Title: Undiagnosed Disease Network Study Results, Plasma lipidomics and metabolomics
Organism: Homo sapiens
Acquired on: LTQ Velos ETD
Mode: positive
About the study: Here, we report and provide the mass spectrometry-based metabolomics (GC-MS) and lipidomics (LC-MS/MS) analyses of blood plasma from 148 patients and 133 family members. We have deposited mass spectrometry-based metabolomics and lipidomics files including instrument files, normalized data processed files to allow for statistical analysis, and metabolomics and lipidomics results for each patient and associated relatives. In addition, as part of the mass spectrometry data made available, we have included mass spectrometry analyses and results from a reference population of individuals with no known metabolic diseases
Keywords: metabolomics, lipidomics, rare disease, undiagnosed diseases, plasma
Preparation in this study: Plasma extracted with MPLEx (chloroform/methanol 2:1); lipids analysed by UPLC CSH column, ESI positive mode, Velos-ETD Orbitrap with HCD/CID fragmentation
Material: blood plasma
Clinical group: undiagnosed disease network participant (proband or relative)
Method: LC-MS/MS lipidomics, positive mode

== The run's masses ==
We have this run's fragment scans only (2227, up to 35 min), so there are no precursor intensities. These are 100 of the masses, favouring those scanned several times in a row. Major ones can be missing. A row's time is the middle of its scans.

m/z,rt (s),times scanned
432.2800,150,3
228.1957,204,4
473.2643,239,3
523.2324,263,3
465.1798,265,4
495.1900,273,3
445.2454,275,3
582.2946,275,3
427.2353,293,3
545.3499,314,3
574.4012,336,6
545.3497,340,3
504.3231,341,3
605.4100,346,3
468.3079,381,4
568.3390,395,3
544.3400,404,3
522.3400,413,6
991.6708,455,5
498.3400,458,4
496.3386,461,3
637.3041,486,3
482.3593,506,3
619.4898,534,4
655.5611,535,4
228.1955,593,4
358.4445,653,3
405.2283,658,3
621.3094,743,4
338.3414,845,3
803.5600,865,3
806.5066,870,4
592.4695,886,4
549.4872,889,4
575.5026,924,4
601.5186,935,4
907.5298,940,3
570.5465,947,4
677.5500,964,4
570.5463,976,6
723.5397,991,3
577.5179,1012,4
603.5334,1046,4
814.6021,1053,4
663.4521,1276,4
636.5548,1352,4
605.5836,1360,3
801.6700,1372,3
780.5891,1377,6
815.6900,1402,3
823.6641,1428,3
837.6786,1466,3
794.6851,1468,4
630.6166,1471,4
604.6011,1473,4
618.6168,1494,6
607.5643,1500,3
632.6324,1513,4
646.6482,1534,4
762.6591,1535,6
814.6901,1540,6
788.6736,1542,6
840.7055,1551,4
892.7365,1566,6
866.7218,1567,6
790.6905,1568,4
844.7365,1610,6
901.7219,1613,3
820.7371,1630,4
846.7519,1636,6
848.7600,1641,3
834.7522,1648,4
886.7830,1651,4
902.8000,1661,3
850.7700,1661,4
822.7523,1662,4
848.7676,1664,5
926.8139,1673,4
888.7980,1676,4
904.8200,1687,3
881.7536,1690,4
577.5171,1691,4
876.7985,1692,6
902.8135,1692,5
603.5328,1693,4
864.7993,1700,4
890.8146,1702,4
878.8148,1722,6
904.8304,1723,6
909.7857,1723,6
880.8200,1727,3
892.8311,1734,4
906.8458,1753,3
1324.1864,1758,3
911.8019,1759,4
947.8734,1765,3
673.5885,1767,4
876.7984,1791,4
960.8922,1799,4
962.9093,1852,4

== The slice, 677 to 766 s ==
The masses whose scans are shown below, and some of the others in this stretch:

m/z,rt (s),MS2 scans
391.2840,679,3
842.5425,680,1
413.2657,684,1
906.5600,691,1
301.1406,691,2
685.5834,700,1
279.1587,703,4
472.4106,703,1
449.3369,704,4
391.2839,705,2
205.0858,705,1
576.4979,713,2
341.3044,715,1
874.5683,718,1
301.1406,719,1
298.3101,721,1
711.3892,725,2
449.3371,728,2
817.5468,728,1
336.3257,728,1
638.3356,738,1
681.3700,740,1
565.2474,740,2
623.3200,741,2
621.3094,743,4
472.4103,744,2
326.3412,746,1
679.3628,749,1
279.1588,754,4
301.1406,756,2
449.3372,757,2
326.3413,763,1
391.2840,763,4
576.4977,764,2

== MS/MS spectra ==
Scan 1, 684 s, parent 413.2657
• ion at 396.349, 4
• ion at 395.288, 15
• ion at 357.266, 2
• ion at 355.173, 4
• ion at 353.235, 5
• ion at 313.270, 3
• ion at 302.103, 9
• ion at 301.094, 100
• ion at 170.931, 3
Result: Ion formula probably C24H38NaO4+. This ion alone may not settle the call. Some main peaks are unassigned, so the spectrum may be mixed.

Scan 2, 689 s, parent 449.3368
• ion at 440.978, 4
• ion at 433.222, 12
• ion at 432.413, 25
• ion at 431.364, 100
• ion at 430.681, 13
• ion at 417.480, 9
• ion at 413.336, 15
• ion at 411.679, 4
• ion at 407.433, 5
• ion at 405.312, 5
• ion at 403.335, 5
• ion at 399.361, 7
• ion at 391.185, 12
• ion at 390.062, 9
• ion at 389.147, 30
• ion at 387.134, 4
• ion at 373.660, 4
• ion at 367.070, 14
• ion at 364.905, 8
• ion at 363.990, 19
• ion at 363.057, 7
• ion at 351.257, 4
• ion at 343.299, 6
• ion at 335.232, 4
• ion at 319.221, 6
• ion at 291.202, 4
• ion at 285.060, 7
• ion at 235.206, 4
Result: Ion formula probably C26H45N2O4+. This scan alone may not settle the call. Some main peaks are unassigned, so the spectrum may be mixed.

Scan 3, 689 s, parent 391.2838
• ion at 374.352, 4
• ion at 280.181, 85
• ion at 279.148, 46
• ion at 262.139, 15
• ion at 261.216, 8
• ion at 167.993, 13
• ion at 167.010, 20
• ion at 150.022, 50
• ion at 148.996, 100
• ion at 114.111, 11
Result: Ion formula probably C24H39O4+. This scan alone may not settle the call. Some main peaks are unassigned, so the spectrum may be mixed.

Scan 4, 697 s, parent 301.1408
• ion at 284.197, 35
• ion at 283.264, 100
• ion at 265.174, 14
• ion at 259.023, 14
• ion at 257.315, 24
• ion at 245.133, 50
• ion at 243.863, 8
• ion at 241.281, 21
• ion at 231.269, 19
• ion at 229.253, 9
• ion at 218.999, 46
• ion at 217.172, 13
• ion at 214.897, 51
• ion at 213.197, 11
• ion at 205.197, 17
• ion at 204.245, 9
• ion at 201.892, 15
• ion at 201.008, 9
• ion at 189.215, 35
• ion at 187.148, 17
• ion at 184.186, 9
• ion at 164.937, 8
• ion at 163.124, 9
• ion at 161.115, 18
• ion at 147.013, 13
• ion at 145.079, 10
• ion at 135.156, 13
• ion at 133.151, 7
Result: Ion formula probably C16H22NaO4+. This scan alone may not settle the call. Some main peaks are unassigned, so the spectrum may be mixed.

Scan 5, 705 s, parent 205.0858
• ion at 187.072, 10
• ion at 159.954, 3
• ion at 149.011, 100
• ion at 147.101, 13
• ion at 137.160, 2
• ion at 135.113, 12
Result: Ion formula probably C12H13O3+. This scan alone may not settle the call. Some main peaks are unassigned, so the spectrum may be mixed.

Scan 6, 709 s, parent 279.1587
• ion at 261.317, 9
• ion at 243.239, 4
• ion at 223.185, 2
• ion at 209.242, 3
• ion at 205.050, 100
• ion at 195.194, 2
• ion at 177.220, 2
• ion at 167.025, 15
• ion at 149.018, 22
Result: The ion is C16H23O4+. This scan alone may not settle the call. Some main peaks are unassigned, so the spectrum may be mixed.

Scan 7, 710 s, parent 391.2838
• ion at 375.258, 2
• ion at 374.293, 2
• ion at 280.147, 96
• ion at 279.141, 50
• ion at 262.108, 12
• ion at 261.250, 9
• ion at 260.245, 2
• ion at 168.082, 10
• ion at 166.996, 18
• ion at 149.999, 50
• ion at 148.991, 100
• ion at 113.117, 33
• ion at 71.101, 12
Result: Ion formula probably C24H39O4+. This scan alone may not settle the call. Some main peaks are unassigned, so the spectrum may be mixed.

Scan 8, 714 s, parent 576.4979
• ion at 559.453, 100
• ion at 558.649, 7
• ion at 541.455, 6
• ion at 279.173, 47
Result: Ion formula probably C36H66NO4+. This scan alone may not settle the call. Some main peaks are unassigned, so the spectrum may be mixed.

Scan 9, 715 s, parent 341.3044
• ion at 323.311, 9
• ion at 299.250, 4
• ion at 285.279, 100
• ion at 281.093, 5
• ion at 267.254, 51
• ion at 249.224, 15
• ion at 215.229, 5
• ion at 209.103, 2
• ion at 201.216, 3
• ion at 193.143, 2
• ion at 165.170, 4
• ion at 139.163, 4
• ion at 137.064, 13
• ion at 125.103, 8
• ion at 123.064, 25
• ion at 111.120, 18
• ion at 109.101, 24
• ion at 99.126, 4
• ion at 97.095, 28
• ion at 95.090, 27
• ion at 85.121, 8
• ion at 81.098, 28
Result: C21H41O3+; most likely C21H40O3 as [M+H]+. No structure assigned. Some main peaks are unassigned, so the spectrum may be mixed.

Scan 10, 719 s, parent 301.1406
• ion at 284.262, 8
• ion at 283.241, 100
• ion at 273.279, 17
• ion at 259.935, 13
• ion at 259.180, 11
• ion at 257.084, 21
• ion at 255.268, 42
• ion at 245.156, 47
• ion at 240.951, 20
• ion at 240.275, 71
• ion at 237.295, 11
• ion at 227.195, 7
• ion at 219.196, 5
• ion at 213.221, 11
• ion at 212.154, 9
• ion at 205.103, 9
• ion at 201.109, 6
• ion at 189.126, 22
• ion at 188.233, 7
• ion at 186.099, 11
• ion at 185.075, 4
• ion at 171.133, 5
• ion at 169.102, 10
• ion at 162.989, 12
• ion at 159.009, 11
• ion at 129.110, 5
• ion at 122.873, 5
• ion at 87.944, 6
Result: The ion is C16H22NaO4+. This scan alone may not settle the call. Some main peaks are unassigned, so the spectrum may be mixed.

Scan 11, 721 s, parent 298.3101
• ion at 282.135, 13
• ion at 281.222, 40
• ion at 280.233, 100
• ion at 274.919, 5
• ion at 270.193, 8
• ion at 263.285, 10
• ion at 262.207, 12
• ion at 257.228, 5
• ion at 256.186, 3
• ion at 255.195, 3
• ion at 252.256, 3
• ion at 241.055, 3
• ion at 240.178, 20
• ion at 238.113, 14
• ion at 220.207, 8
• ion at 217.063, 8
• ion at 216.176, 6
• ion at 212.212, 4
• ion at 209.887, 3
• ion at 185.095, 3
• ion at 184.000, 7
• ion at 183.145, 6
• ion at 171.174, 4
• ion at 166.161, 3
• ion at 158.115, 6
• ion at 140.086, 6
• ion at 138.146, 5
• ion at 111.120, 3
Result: Ion formula probably C19H40NO+. Some main peaks are unassigned, so the spectrum may be mixed.

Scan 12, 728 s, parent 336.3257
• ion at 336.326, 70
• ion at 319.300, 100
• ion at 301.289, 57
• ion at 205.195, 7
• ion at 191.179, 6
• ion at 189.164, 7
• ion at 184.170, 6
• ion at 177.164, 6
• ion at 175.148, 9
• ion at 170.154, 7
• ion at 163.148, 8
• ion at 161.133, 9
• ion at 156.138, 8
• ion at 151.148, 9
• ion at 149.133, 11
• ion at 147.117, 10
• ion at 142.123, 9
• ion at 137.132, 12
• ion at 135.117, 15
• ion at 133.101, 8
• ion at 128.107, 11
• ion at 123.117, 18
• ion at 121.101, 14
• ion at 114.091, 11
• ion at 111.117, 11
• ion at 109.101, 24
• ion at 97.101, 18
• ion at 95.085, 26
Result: Tentatively the lipid FA 22:2 amide (C22H41NO, [M+H]+).
Peak assignments: 95.085 = C7H11+ | 97.101 = C7H13+ | 109.101 = C8H13+ | 111.117 = C8H15+ | 114.091 = C6H12NO+ | 121.101 = C9H13+ | 123.117 = C9H15+ | 128.107 = C7H14NO+ | 133.101 = C10H13+ | 135.117 = C10H15+ | 137.132 = C10H17+ | 142.123 = C8H16NO+ | 147.117 = C11H15+ | 149.133 = C11H17+ | 151.148 = C11H19+ | 156.138 = C9H18NO+ | 161.133 = C12H17+ | 163.148 = C12H19+ | 170.154 = C10H20NO+ | 175.148 = C13H19+ | 177.164 = C13H21+ | 184.170 = C11H22NO+ | 191.179 = C14H23+ | 205.195 = C15H25+ | 301.289 = C22H37+ (H2O + NH3 lost) | 319.300 = C22H39O+ (NH3 lost) | 336.326 = precursor

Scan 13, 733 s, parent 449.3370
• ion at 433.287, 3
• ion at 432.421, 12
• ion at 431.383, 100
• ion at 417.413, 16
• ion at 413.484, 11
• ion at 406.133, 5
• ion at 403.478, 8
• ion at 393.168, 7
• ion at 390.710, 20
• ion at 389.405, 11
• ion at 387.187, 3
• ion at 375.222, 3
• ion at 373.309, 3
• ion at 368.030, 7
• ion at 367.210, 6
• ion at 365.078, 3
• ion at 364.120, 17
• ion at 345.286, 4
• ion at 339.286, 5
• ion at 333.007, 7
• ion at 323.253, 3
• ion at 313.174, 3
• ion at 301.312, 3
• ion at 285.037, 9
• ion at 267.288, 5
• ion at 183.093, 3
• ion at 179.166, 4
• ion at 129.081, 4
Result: Ion formula probably C26H45N2O4+. This scan alone may not settle the call. Some main peaks are unassigned, so the spectrum may be mixed.

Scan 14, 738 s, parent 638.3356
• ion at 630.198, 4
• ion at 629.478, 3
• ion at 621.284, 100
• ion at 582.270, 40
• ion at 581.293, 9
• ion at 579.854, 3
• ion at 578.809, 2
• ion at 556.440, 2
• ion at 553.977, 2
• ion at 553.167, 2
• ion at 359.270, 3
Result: Ion formula probably C33H54NO7P2+. This ion alone may not settle the call. Some main peaks are unassigned, so the spectrum may be mixed.

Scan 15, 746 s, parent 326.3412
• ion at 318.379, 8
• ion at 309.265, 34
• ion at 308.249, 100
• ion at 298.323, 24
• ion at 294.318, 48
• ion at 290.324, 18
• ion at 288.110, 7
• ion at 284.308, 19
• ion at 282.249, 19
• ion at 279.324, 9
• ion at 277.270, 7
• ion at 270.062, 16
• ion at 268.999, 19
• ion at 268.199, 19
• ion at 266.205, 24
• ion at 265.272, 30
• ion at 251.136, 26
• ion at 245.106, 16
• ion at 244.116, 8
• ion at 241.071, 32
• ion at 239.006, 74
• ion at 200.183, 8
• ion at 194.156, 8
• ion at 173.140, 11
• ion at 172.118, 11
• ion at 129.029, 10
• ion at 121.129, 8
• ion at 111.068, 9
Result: Ion formula probably C21H44NO+. This scan alone may not settle the call. Some main peaks are unassigned, so the spectrum may be mixed.

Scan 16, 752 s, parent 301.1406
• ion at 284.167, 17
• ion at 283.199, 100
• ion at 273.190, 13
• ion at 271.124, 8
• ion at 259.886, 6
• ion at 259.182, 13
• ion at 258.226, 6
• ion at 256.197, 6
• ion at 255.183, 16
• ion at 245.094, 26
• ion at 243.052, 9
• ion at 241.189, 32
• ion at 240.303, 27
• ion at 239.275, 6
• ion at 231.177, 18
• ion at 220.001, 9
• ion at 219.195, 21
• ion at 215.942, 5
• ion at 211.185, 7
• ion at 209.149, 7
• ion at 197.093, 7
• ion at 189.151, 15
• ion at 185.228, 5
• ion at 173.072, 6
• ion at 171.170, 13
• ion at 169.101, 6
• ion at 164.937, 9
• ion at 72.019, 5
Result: The ion is C16H22NaO4+. This ion alone may not settle the call. Some main peaks are unassigned, so the spectrum may be mixed.

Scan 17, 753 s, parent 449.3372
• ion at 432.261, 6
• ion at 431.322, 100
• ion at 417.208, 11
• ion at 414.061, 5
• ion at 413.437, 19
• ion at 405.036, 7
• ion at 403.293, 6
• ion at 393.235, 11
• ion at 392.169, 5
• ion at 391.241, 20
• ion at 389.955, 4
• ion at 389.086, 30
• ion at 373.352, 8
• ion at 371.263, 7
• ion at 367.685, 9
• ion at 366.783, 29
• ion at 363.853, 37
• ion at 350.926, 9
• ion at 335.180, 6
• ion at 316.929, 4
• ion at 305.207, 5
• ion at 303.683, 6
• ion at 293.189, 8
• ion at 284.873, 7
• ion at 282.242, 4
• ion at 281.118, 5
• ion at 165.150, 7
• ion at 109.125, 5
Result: Ion formula probably C26H45N2O4+. This scan alone may not settle the call. Some main peaks are unassigned, so the spectrum may be mixed.

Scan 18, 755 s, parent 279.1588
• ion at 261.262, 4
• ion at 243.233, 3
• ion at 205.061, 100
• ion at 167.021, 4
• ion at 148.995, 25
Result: The ion is C16H23O4+. This scan alone may not settle the call. Some main peaks are unassigned, so the spectrum may be mixed.

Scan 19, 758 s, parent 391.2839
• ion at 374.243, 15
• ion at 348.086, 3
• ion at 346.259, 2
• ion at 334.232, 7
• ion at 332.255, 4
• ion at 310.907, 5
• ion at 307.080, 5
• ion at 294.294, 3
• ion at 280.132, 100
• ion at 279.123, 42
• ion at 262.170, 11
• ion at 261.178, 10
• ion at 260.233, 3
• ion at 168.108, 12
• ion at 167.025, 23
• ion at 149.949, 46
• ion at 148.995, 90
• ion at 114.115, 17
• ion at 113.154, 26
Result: Ion formula probably C24H39O4+. This scan alone may not settle the call. Some main peaks are unassigned, so the spectrum may be mixed.

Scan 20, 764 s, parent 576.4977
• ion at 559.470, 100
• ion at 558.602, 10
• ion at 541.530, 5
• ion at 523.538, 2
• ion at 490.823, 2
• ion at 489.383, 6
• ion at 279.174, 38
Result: Ion formula probably C36H66NO4+. This scan alone may not settle the call.
Peak assignments: 279.174 = C20H23O+ | 559.470 = C36H63O4+ (NH3 lost)

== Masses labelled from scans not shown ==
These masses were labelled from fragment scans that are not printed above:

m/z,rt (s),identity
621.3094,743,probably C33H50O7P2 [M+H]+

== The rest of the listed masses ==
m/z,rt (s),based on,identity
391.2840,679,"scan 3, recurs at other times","tentatively C24H39O4+ (the spectrum may be mixed) (perhaps background, or a peak's tail)"
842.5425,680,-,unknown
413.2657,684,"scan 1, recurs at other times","tentatively C24H38NaO4+ (the spectrum may be mixed) (perhaps background, or a peak's tail)"
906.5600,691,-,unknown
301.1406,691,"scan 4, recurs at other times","tentatively C16H22NaO4+ (the spectrum may be mixed) (perhaps background, or a peak's tail)"
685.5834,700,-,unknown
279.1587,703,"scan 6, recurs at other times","probably C16H23O4+ (the spectrum may be mixed) (perhaps background, or a peak's tail)"
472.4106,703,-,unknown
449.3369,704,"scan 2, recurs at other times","tentatively C26H45N2O4+ (the spectrum may be mixed) (perhaps background, or a peak's tail)"
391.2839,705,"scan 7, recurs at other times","tentatively C24H39O4+ (the spectrum may be mixed) (perhaps background, or a peak's tail)"
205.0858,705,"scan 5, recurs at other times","tentatively C12H13O3+ (the spectrum may be mixed) (perhaps background, or a peak's tail)"
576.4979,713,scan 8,tentatively C36H66NO4+ (the spectrum may be mixed)
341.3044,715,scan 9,probably C21H40O3 [M+H]+ (the spectrum may be mixed)
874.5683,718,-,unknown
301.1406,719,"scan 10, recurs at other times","probably C16H22NaO4+ (the spectrum may be mixed) (perhaps background, or a peak's tail)"
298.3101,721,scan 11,tentatively C19H40NO+ (the spectrum may be mixed)
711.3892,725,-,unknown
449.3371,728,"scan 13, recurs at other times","tentatively C26H45N2O4+ (the spectrum may be mixed) (perhaps background, or a peak's tail)"
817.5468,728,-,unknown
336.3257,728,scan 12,"tentatively FA 22:2 amide, C22H41NO [M+H]+, usually a lab contaminant"
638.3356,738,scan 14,tentatively C33H54NO7P2+ (the spectrum may be mixed)
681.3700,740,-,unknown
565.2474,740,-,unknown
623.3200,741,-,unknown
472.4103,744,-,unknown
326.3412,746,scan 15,tentatively C21H44NO+ (the spectrum may be mixed)
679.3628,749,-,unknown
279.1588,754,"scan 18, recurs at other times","probably C16H23O4+ (the spectrum may be mixed) (perhaps background, or a peak's tail)"
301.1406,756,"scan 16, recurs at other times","probably C16H22NaO4+ (the spectrum may be mixed) (perhaps background, or a peak's tail)"
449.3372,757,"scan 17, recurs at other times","tentatively C26H45N2O4+ (the spectrum may be mixed) (perhaps background, or a peak's tail)"
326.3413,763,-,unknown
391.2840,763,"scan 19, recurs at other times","tentatively C24H39O4+ (the spectrum may be mixed) (perhaps background, or a peak's tail)"
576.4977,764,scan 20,tentatively C36H66NO4+